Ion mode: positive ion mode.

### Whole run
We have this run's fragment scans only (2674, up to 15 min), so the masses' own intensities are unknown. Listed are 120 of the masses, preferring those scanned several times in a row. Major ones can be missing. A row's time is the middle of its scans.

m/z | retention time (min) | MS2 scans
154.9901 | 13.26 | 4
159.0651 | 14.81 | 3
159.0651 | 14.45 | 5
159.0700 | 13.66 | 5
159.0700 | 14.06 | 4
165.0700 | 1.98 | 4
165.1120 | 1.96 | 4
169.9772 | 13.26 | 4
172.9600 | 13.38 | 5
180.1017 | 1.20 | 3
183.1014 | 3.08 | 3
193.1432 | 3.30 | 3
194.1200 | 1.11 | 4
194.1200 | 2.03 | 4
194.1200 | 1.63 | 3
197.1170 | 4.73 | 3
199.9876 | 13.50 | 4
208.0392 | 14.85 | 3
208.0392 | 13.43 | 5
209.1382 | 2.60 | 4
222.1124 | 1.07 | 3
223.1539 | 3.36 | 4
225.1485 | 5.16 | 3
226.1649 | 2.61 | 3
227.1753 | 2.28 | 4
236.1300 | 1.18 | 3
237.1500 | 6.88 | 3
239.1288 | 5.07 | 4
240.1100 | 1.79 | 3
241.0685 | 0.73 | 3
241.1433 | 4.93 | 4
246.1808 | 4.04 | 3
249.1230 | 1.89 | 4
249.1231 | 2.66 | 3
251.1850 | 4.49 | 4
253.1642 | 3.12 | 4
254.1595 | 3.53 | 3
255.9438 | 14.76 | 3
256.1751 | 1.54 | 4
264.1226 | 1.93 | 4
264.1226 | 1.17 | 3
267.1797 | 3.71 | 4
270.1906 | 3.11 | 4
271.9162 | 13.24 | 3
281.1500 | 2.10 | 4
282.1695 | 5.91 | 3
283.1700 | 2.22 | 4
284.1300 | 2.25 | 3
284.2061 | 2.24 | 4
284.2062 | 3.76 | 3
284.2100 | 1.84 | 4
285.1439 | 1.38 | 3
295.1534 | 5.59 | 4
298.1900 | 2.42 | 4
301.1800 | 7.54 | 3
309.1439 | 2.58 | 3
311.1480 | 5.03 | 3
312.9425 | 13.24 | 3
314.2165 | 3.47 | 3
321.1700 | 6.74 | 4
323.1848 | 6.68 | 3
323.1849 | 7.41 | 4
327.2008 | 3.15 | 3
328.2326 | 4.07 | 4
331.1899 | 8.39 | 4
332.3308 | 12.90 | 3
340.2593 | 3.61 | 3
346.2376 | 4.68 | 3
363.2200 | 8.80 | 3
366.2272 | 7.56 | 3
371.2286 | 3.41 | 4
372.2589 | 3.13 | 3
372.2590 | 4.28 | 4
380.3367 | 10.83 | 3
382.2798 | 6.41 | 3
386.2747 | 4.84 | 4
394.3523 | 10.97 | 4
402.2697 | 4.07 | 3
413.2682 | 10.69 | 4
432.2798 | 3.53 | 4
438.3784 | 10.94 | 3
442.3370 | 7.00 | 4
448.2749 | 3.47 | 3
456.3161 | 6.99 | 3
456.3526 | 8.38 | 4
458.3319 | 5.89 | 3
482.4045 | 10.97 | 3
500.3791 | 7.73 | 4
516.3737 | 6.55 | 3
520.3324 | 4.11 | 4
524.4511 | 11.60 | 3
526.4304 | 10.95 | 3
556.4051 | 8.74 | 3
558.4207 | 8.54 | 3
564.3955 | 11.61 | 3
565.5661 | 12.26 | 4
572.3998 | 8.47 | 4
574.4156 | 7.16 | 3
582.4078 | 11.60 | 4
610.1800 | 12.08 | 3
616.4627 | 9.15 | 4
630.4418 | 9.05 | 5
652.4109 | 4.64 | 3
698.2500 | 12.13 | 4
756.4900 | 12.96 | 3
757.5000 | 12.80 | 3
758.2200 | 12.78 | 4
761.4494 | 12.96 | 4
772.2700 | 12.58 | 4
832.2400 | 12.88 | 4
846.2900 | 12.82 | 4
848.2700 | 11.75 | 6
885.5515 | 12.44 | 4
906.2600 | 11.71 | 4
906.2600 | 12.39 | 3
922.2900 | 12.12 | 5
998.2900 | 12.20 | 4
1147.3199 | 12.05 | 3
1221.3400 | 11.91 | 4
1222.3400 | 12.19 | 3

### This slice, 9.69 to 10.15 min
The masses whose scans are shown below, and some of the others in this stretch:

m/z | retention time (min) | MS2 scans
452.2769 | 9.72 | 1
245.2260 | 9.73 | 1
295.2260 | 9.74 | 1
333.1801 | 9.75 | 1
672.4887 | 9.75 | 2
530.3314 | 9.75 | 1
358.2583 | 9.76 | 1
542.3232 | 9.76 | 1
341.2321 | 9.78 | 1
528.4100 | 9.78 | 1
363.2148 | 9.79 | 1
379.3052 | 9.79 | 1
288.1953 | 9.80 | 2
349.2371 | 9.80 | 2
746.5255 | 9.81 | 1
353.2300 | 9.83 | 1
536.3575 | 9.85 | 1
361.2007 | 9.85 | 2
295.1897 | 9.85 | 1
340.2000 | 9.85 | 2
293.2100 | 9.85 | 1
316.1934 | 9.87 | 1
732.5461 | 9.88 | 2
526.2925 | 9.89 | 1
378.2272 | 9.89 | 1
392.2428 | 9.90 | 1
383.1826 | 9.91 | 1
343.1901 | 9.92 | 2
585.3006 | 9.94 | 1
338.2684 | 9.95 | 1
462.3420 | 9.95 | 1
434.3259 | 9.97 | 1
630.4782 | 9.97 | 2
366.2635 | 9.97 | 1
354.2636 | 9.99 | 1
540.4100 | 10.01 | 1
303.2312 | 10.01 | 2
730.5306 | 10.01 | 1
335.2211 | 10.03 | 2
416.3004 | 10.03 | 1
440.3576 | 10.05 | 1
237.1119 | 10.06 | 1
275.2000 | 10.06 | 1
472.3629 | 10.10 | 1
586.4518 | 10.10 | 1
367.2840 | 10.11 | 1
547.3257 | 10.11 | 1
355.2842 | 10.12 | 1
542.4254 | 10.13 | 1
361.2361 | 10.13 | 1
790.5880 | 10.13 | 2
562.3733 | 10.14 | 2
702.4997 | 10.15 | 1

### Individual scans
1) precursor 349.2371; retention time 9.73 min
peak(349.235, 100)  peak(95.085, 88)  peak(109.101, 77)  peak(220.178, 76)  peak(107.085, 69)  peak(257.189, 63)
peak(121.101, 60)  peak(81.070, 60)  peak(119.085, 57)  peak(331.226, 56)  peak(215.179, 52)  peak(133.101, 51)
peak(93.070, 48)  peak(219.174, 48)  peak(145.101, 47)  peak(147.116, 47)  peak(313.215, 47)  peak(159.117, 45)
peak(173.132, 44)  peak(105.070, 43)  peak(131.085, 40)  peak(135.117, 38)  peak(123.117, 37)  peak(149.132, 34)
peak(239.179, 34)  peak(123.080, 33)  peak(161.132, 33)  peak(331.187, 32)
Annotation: C21H33O4+; most likely C21H32O4 as [M+H]+. No structure assigned.
Assigned peaks:
81.070: C6H9+
93.070: C7H9+
95.085: C7H11+
105.070: C8H9+
107.085: C8H11+
109.101: C8H13+
119.085: C9H11+
123.080: C8H11O+
123.117: C9H15+
131.085: C10H11+
135.117: C10H15+
147.116: C11H15+
149.132: C11H17+
161.132: C12H17+
173.132: C13H17+
215.179: C16H23+
219.174: C15H23O+
239.179: C18H23+
257.189: C18H25O+ (C3H8O3 lost)
313.215: C21H29O2+ (2 H2O lost)
331.226: C21H31O3+ (H2O lost)
349.235: C21H33O4+ (precursor)

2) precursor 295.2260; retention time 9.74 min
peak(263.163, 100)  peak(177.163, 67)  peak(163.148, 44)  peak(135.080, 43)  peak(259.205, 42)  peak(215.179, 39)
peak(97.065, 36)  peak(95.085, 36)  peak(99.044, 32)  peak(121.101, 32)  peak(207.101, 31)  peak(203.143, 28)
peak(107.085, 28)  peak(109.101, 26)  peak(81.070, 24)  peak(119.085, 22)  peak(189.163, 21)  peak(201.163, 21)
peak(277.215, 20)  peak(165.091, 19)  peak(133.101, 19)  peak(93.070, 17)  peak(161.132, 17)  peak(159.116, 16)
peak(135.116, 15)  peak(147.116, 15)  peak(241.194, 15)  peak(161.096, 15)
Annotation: C18H31O3+; most likely C18H30O3 as [M+H]+. No structure assigned.
Assigned peaks:
81.070: C6H9+
93.070: C7H9+
95.085: C7H11+
97.065: C6H9O+
99.044: C5H7O2+
107.085: C8H11+
109.101: C8H13+
119.085: C9H11+
135.080: C9H11O+
135.116: C10H15+
147.116: C11H15+
161.096: C11H13O+
161.132: C12H17+
163.148: C12H19+
165.091: C10H13O2+
177.163: C13H21+
189.163: C14H21+
201.163: C15H21+
215.179: C16H23+
241.194: C18H25+ (3 H2O lost)
259.205: C18H27O+ (2 H2O lost)
277.215: C18H29O2+ (H2O lost)

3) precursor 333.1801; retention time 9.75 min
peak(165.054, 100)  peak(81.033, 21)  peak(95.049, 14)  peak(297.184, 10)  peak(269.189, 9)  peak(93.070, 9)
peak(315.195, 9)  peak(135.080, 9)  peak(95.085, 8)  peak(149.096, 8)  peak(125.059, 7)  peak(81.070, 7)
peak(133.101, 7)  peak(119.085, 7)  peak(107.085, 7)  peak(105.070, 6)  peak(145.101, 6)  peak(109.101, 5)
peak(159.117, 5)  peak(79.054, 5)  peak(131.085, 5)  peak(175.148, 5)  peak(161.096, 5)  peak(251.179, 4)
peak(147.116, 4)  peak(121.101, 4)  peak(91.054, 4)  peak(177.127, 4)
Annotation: Likely Isoxaben, CCC(C)(CC)c1cc(NC(=O)c2c(OC)cccc2OC)on1 (C18H24N2O4, [M+H]+). This ion alone may not settle the call.
Assigned peaks:
79.054: C6H7+
81.033: C5H5O+
81.070: C6H9+
93.070: C7H9+
95.049: C6H7O+
95.085: C7H11+
105.070: C8H9+
107.085: C8H11+
109.101: C8H13+
119.085: C9H11+
125.059: C7H9O2+
131.085: C10H11+
135.080: C9H11O+
147.116: C11H15+
149.096: C10H13O+
161.096: C11H13O+
165.054: C9H9O3+ from *C(=O)c1c(OC)cccc1OC
175.148: C13H19+

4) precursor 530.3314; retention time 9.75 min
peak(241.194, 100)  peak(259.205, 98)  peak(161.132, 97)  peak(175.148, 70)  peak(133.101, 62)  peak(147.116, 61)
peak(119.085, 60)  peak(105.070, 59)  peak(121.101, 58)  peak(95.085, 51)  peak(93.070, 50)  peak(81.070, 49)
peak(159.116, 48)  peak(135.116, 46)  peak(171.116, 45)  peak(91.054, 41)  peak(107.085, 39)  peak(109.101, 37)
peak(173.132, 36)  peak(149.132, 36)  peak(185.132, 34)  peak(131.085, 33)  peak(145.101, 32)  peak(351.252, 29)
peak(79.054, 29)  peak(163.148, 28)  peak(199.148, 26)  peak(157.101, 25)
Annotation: C27H48NO9+; most likely C27H44O9 as [M+NH4]+. No structure assigned.
Assigned peaks:
79.054: C6H7+
81.070: C6H9+
91.054: C7H7+
93.070: C7H9+
95.085: C7H11+
105.070: C8H9+
107.085: C8H11+
109.101: C8H13+
119.085: C9H11+
131.085: C10H11+
135.116: C10H15+
147.116: C11H15+
149.132: C11H17+
157.101: C12H13+
161.132: C12H17+
163.148: C12H19+
171.116: C13H15+
173.132: C13H17+
175.148: C13H19+
185.132: C14H17+
199.148: C15H19+
241.194: C18H25+
259.205: C18H27O+
351.252: C21H35O4+

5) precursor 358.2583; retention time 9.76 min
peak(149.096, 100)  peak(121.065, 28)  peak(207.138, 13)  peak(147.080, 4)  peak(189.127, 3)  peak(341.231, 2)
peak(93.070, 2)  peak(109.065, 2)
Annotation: Level 4: C19H36NO5+.
Assigned peaks:
121.065: C8H9O+
149.096: C10H13O+

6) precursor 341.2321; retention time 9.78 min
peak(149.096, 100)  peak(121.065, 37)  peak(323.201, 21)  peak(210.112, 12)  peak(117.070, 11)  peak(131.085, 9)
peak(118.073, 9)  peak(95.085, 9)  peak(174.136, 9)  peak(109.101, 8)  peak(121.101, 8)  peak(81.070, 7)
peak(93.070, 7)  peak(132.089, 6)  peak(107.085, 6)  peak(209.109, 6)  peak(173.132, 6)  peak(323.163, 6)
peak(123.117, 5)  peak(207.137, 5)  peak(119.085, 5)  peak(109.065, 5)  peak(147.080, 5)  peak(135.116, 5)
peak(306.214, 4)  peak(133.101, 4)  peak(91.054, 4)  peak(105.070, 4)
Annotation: Tentative composition C19H33O5+.
Assigned peaks:
81.070: C6H9+
93.070: C7H9+
95.085: C7H11+
107.085: C8H11+
109.065: C7H9O+
109.101: C8H13+
117.070: C9H9+
119.085: C9H11+
121.065: C8H9O+
123.117: C9H15+
131.085: C10H11+
135.116: C10H15+
147.080: C10H11O+
149.096: C10H13O+
173.132: C13H17+
207.137: C13H19O2+

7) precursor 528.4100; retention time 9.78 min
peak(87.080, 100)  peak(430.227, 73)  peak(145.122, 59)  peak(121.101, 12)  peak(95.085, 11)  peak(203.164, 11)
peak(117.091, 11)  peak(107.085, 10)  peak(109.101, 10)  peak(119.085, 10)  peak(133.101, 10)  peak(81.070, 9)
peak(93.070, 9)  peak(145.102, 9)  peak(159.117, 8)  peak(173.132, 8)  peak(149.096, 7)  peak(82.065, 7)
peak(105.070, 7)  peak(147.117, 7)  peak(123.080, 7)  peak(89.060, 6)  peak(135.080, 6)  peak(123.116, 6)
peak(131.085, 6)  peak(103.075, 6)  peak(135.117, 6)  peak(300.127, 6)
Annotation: [M+NH4]+ of C26H54O9; a weak lead is CCOCC(C)OCC(C)OCC(C)OCC(C)OCC(C)OCC(C)OCC(C)OCC(C)O or something close to it. Class: Organooxygen compounds.
Structure candidates for C26H54O9 [M+NH4]+, most likely first:
0.34 CCOCC(C)OCC(C)OCC(C)OCC(C)OCC(C)OCC(C)OCC(C)OCC(C)O
0.11 CCOC(C)COC(C)COC(C)COC(C)COC(C)COC(C)COC(C)COC(C)CO
0.04 CCC(C)C(O)OCCCOCCCOCCCOCCCOCCCOCCCOCCCO
0.51 something else
Assigned peaks:
81.070: C6H9+
87.080: C5H11O+
89.060: C4H9O2+
93.070: C7H9+
95.085: C7H11+
103.075: C5H11O2+
105.070: C8H9+
107.085: C8H11+
109.101: C8H13+
117.091: C6H13O2+
119.085: C9H11+
123.080: C8H11O+
123.116: C9H15+
131.085: C10H11+
135.080: C9H11O+
135.117: C10H15+
145.122: C8H17O2+
147.117: C11H15+
149.096: C10H13O+
173.132: C13H17+
203.164: C11H23O3+

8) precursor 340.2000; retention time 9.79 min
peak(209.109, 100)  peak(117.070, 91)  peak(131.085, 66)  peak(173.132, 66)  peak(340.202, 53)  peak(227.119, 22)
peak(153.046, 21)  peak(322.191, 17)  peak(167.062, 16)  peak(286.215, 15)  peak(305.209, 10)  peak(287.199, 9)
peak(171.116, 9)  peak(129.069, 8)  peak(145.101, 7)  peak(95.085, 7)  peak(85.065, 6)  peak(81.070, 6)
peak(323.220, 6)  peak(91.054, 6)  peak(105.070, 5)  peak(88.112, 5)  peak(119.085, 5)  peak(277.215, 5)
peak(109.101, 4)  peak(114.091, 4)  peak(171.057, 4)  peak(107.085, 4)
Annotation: By mass alone: 173.132 C13H17+, 171.116 C13H15+, 131.085 C10H11+, 129.069 C10H9+, 119.085 C9H11+, 117.070 C9H9+, 105.070 C8H9+, 95.085 C7H11+, 91.054 C7H7+, 88.112 C5H14N+, 85.065 C5H9O+, 81.070 C6H9+. No confident formula. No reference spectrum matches.

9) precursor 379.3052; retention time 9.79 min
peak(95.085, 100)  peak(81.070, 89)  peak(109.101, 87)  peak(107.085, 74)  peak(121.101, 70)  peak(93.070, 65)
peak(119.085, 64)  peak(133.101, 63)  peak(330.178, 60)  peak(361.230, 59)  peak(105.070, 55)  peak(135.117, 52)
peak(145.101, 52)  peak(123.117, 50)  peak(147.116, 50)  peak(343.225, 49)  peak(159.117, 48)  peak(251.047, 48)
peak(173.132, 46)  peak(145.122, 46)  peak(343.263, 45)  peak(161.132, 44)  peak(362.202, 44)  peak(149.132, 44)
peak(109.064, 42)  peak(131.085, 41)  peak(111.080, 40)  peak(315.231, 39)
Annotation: Tentative composition C20H43O6+. The call may need more than this one scan.
Structure candidates for C20H42O6 [M+H]+, most likely first:
0.20 2-[2-[2-[2-(2-decoxyethoxy)ethoxy]ethoxy]ethoxy]ethanol, CCCCCCCCCCOCCOCCOCCOCCOCCO
0.80 something else
Assigned peaks:
81.070: C6H9+
93.070: C7H9+
95.085: C7H11+
105.070: C8H9+
107.085: C8H11+
109.064: C7H9O+
109.101: C8H13+
111.080: C7H11O+
119.085: C9H11+
123.117: C9H15+
131.085: C10H11+
135.117: C10H15+
145.122: C8H17O2+
147.116: C11H15+
149.132: C11H17+
161.132: C12H17+
173.132: C13H17+

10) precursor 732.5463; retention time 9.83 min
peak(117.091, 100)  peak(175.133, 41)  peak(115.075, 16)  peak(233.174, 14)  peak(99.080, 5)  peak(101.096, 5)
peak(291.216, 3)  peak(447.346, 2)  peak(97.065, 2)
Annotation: Likely PPG (12), CC(O)COC(C)COC(C)COC(C)COC(C)COC(C)COC(C)COC(C)COC(C)COC(C)COC(C)COC(C)CO (C36H74O13, [M+NH4]+).
Structure candidates for C36H74O13 [M+NH4]+, most likely first:
0.89 PPG (12), CC(O)COC(C)COC(C)COC(C)COC(C)COC(C)COC(C)COC(C)COC(C)COC(C)COC(C)COC(C)CO
0.11 something else
Assigned peaks:
99.080: C6H11O+
101.096: C6H13O+
115.075: C6H11O2+
117.091: C6H13O2+
175.133: C9H19O3+
233.174: C12H25O4+

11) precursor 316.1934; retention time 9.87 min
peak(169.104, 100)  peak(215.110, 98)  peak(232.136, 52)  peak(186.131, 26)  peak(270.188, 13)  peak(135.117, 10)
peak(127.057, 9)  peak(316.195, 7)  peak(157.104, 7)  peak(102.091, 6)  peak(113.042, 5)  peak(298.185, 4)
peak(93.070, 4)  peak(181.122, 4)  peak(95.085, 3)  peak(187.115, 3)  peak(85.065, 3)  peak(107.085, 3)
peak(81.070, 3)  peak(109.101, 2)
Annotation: C16H30NO3S+; most likely C16H29NO3S as [M+H]+. No structure assigned.
Assigned peaks:
102.091: C5H12NO+
113.042: C6H9S+
127.057: C7H11S+
135.117: C10H15+
157.104: C9H17S+
169.104: C10H17S+
186.131: C10H20NS+
215.110: C11H19O2S+
232.136: C11H22NO2S+ (C5H8O lost)
270.188: C15H28NOS+ (CH2O2 lost)
316.195: C16H30NO3S+ (precursor)

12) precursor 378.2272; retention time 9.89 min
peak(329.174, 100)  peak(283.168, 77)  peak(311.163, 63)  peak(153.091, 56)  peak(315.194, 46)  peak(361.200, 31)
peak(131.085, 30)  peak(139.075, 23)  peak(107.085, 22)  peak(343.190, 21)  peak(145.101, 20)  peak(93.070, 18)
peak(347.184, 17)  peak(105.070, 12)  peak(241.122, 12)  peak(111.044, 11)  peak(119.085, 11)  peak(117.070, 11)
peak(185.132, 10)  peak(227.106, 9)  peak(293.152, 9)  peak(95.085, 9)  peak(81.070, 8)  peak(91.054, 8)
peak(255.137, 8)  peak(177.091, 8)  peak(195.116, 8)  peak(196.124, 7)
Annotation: C21H32NO5+; most likely C21H28O5 as [M+NH4]+. No structure assigned.
Assigned peaks:
81.070: C6H9+
91.054: C7H7+
93.070: C7H9+
95.085: C7H11+
105.070: C8H9+
107.085: C8H11+
111.044: C6H7O2+
117.070: C9H9+
119.085: C9H11+
131.085: C10H11+
139.075: C8H11O2+
153.091: C9H13O2+
177.091: C11H13O2+
185.132: C14H17+
195.116: C15H15+
283.168: C19H23O2+
293.152: C20H21O2+
311.163: C20H23O3+
315.194: C20H27O3+ (CH5NO2 lost)
329.174: C20H25O4+
343.190: C21H27O4+ (H2O + NH3 lost)
347.184: C20H27O5+ (CH5N lost)
361.200: C21H29O5+ (NH3 lost)

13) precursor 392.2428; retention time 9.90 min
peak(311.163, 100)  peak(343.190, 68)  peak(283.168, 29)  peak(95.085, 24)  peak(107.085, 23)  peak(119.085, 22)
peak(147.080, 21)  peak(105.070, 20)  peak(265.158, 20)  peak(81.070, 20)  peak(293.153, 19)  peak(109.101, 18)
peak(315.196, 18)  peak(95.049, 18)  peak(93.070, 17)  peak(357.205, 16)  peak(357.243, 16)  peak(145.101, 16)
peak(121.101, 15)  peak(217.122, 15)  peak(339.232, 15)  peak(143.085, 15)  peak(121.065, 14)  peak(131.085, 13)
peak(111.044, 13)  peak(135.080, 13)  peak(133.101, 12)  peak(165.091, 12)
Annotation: C22H34NO5+; most likely C22H30O5 as [M+NH4]+. No structure assigned.
Assigned peaks:
81.070: C6H9+
93.070: C7H9+
95.049: C6H7O+
95.085: C7H11+
105.070: C8H9+
107.085: C8H11+
109.101: C8H13+
111.044: C6H7O2+
119.085: C9H11+
121.065: C8H9O+
131.085: C10H11+
135.080: C9H11O+
143.085: C11H11+
147.080: C10H11O+
165.091: C10H13O2+
217.122: C14H17O2+
265.158: C19H21O+
283.168: C19H23O2+
293.153: C20H21O2+
311.163: C20H23O3+
315.196: C20H27O3+ (C2H7NO2 lost)
343.190: C21H27O4+
357.205: C22H29O4+ (H2O + NH3 lost)

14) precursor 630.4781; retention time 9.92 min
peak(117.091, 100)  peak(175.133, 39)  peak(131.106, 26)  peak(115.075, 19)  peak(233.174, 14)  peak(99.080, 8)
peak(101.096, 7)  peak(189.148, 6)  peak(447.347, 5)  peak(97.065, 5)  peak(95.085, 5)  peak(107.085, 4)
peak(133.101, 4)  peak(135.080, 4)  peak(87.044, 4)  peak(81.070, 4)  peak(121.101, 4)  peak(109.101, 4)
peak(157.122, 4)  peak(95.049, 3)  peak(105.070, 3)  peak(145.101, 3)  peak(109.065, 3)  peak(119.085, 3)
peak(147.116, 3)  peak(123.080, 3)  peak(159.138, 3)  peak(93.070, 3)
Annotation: C31H68NO11+; most likely C31H64O11 as [M+NH4]+. No structure assigned.
Structure candidates for C31H64O11 [M+NH4]+, most likely first:
0.34 COC(C)COC(C)COC(C)COC(C)COC(C)COC(C)COC(C)COC(C)COC(C)COC(C)CO
0.07 COCC(C)OCC(C)OCC(C)OCC(C)OCC(C)OCC(C)OCC(C)OCC(C)OCC(C)OCC(C)O (in silico)
0.59 something else
Assigned peaks:
95.085: C7H11+
97.065: C6H9O+
99.080: C6H11O+
101.096: C6H13O+
107.085: C8H11+
115.075: C6H11O2+
117.091: C6H13O2+
131.106: C7H15O2+
175.133: C9H19O3+
189.148: C10H21O3+
233.174: C12H25O4+

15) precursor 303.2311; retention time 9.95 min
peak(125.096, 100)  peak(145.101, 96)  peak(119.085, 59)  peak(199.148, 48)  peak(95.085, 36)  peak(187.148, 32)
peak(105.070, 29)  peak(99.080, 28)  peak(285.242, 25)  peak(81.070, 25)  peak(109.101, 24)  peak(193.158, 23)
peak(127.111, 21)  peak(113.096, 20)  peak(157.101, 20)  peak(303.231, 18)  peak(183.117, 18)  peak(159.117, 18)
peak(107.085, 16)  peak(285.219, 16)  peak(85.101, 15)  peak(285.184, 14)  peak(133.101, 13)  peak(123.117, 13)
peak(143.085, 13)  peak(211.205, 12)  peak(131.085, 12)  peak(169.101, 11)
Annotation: The ion is C20H31O2+.
Assigned peaks:
81.070: C6H9+
85.101: C6H13+
95.085: C7H11+
99.080: C6H11O+
105.070: C8H9+
107.085: C8H11+
109.101: C8H13+
113.096: C7H13O+
119.085: C9H11+
123.117: C9H15+
125.096: C8H13O+
127.111: C8H15O+
131.085: C10H11+
143.085: C11H11+
157.101: C12H13+
187.148: C14H19+
193.158: C13H21O+
199.148: C15H19+
211.205: C14H27O+ (C6H4O lost)
303.231: C20H31O2+ (precursor)

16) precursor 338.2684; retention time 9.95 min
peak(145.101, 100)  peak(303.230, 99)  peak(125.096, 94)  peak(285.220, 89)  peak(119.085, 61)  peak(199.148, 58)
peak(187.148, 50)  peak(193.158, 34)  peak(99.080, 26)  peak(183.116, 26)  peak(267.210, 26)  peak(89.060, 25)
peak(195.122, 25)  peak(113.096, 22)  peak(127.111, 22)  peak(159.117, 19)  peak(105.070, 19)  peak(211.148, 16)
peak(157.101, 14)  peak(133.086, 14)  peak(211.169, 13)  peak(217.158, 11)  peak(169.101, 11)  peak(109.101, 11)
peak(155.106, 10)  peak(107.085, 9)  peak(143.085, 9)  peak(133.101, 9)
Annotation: C20H36NO3+; most likely C20H32O3 as [M+NH4]+. No structure assigned.
Assigned peaks:
99.080: C6H11O+
105.070: C8H9+
107.085: C8H11+
109.101: C8H13+
113.096: C7H13O+
119.085: C9H11+
125.096: C8H13O+
127.111: C8H15O+
143.085: C11H11+
155.106: C9H15O2+
157.101: C12H13+
169.101: C13H13+
183.116: C14H15+
193.158: C13H21O+
211.169: C13H23O2+
267.210: C20H27+
285.220: C20H29O+ (2 H2O + NH3 lost)
303.230: C20H31O2+ (H2O + NH3 lost)

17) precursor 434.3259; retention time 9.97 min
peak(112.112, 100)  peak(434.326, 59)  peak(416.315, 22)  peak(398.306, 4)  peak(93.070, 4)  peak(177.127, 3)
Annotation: The ion is C26H44NO4+.
Assigned peaks:
112.112: C7H14N+
416.315: C26H42NO3+ (H2O lost)
434.326: C26H44NO4+ (precursor)

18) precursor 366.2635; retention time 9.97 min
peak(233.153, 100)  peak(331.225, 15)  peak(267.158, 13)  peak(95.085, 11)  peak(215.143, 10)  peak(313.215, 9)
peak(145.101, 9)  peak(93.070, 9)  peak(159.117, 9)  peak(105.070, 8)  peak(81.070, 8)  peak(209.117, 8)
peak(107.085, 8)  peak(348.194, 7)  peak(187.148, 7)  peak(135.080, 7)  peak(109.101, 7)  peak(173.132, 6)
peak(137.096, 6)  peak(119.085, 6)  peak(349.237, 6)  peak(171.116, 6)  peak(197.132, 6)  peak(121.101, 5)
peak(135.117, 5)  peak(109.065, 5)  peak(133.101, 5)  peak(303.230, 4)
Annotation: C21H36NO4+; most likely C21H32O4 as [M+NH4]+. No structure assigned.
Assigned peaks:
81.070: C6H9+
93.070: C7H9+
95.085: C7H11+
105.070: C8H9+
107.085: C8H11+
109.065: C7H9O+
109.101: C8H13+
119.085: C9H11+
135.080: C9H11O+
135.117: C10H15+
137.096: C9H13O+
171.116: C13H15+
173.132: C13H17+
187.148: C14H19+
197.132: C15H17+
209.117: C12H17O3+
233.153: C15H21O2+
267.158: C15H23O4+ (C6H13N lost)
313.215: C21H29O2+ (2 H2O + NH3 lost)
331.225: C21H31O3+ (H2O + NH3 lost)
349.237: C21H33O4+ (NH3 lost)

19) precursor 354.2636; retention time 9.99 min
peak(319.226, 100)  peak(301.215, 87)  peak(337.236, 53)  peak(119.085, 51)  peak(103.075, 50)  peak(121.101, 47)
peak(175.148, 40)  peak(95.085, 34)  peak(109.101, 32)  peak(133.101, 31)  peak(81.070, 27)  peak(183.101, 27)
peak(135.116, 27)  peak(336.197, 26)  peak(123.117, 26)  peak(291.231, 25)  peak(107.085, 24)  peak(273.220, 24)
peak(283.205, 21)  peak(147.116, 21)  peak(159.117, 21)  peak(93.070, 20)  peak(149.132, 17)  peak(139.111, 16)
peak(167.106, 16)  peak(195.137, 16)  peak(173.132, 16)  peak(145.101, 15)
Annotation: C20H36NO4+; most likely C20H32O4 as [M+NH4]+. No structure assigned.
Assigned peaks:
81.070: C6H9+
93.070: C7H9+
95.085: C7H11+
103.075: C5H11O2+
107.085: C8H11+
109.101: C8H13+
119.085: C9H11+
123.117: C9H15+
135.116: C10H15+
139.111: C9H15O+
147.116: C11H15+
149.132: C11H17+
167.106: C10H15O2+
173.132: C13H17+
175.148: C13H19+
183.101: C10H15O3+
195.137: C12H19O2+
273.220: C19H29O+
283.205: C20H27O+
291.231: C19H31O2+ (CH5NO2 lost)
301.215: C20H29O2+ (2 H2O + NH3 lost)
319.226: C20H31O3+ (H2O + NH3 lost)
337.236: C20H33O4+ (NH3 lost)

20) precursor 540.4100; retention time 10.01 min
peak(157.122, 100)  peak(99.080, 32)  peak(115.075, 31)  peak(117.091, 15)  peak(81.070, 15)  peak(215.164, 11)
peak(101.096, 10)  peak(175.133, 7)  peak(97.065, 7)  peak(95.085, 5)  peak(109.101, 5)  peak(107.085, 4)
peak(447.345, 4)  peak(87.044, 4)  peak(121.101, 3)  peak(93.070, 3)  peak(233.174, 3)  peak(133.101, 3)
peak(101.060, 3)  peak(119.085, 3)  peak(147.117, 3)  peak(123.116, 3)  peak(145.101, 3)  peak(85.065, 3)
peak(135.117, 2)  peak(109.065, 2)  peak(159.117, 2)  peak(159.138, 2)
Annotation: C27H58NO9+; most likely C27H54O9 as [M+NH4]+. No structure assigned.
Structure candidates for C27H54O9 [M+NH4]+, most likely first:
0.20 C=CCOCC(C)OCC(C)OCC(C)OCC(C)OCC(C)OCC(C)OCC(C)OCC(C)O (in silico)
0.80 something else
Assigned peaks:
81.070: C6H9+
95.085: C7H11+
97.065: C6H9O+
99.080: C6H11O+
101.096: C6H13O+
109.101: C8H13+
115.075: C6H11O2+
117.091: C6H13O2+
157.122: C9H17O2+
175.133: C9H19O3+
215.164: C12H23O3+

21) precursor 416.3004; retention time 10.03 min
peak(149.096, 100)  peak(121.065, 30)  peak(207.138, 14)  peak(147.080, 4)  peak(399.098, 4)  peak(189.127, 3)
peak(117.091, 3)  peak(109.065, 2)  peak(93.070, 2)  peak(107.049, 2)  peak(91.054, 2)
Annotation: Tentative composition C22H42NO6+.
Assigned peaks:
121.065: C8H9O+
147.080: C10H11O+
149.096: C10H13O+
207.138: C13H19O2+

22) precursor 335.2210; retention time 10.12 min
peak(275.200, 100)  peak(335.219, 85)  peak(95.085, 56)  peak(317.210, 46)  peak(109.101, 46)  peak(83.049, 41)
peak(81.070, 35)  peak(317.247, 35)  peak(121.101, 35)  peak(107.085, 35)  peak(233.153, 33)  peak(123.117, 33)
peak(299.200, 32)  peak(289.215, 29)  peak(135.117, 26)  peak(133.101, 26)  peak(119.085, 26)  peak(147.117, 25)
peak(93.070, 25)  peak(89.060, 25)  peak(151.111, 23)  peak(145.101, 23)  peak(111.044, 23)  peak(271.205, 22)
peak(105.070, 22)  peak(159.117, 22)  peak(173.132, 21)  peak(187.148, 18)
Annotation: The ion is C20H31O4+.
Assigned peaks:
81.070: C6H9+
83.049: C5H7O+
93.070: C7H9+
95.085: C7H11+
105.070: C8H9+
107.085: C8H11+
109.101: C8H13+
111.044: C6H7O2+
119.085: C9H11+
123.117: C9H15+
135.117: C10H15+
147.117: C11H15+
151.111: C10H15O+
173.132: C13H17+
187.148: C14H19+
233.153: C15H21O2+
271.205: C19H27O+ (CH2O2 + H2O lost)
275.200: C18H27O2+ (C2H4O2 lost)
289.215: C19H29O2+ (CH2O2 lost)
299.200: C20H27O2+ (2 H2O lost)
317.210: C20H29O3+ (H2O lost)
335.219: C20H31O4+ (precursor)

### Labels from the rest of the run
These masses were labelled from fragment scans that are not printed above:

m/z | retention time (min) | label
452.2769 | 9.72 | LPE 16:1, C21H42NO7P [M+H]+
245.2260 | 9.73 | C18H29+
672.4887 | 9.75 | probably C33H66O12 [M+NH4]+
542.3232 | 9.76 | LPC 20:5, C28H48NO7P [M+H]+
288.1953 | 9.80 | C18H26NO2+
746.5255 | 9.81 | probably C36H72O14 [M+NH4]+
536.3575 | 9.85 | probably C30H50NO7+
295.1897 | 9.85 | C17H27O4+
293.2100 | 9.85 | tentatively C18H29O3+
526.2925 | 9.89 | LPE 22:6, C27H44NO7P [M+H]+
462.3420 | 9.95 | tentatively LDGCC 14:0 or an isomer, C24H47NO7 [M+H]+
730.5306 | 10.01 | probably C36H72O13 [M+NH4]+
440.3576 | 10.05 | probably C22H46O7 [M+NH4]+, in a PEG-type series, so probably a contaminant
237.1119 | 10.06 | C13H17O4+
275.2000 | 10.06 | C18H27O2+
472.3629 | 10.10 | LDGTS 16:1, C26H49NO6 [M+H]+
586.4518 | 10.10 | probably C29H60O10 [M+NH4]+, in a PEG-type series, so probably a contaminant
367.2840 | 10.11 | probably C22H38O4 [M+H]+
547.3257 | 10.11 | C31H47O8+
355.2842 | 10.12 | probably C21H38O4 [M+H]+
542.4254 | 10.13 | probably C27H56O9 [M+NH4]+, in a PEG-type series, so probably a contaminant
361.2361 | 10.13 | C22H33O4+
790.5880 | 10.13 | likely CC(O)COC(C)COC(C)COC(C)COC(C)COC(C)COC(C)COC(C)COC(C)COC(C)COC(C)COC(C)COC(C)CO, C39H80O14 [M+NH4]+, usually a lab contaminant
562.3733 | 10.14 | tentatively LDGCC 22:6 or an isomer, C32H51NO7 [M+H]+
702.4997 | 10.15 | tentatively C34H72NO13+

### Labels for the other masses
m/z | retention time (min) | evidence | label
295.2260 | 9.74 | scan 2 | probably C18H30O3 [M+H]+
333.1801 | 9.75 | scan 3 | likely Isoxaben, C18H24N2O4 [M+H]+
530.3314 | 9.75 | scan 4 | probably C27H44O9 [M+NH4]+
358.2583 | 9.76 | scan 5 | C19H36NO5+
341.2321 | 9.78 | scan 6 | tentatively C19H33O5+
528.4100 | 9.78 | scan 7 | tentatively CCOCC(C)OCC(C)OCC(C)OCC(C)OCC(C)OCC(C)OCC(C)OCC(C)O or an isomer, C26H54O9 [M+NH4]+, usually a lab contaminant
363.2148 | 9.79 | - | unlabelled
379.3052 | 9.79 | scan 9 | tentatively C20H43O6+
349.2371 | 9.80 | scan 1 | probably C21H32O4 [M+H]+
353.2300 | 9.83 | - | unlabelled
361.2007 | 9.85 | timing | probably [M+H]+ of the molecule that gives 378.2272 (C21H28O5)
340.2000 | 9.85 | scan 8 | unlabelled
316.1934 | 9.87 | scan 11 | probably C16H29NO3S [M+H]+
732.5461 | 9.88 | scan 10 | likely PPG (12), C36H74O13 [M+NH4]+, usually a lab contaminant
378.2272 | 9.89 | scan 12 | probably C21H28O5 [M+NH4]+
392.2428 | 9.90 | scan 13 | probably C22H30O5 [M+NH4]+
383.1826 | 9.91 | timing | probably [M+Na]+ of the molecule that gives 378.2272 (C21H28O5)
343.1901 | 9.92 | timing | probably [M+H-H2O]+ of the molecule that gives 378.2272 (C21H28O5)
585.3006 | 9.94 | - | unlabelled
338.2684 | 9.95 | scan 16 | probably C20H32O3 [M+NH4]+
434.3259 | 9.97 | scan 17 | C26H44NO4+
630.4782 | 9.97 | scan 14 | probably C31H64O11 [M+NH4]+, in a PEG-type series, so probably a contaminant
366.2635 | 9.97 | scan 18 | probably C21H32O4 [M+NH4]+
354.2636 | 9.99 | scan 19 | probably C20H32O4 [M+NH4]+
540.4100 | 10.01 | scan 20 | probably C27H54O9 [M+NH4]+
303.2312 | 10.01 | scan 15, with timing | probably [M+H-H2O]+ of the molecule that gives 338.2684 (C20H32O3)
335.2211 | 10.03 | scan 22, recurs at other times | C20H31O4+ (perhaps background, or a peak's tail)
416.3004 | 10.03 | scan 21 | tentatively C22H42NO6+

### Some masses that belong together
- At 9.89 min, 4 masses probably come from one molecule, C21H28O5: 378.2272 [M+NH4]+, 361.2007 [M+H]+, 383.1826 [M+Na]+ and 343.1901 [M+H-H2O]+.
- At 9.95 min, 2 masses probably come from one molecule, C20H32O3: 338.2684 [M+NH4]+ and 303.2312 [M+H-H2O]+.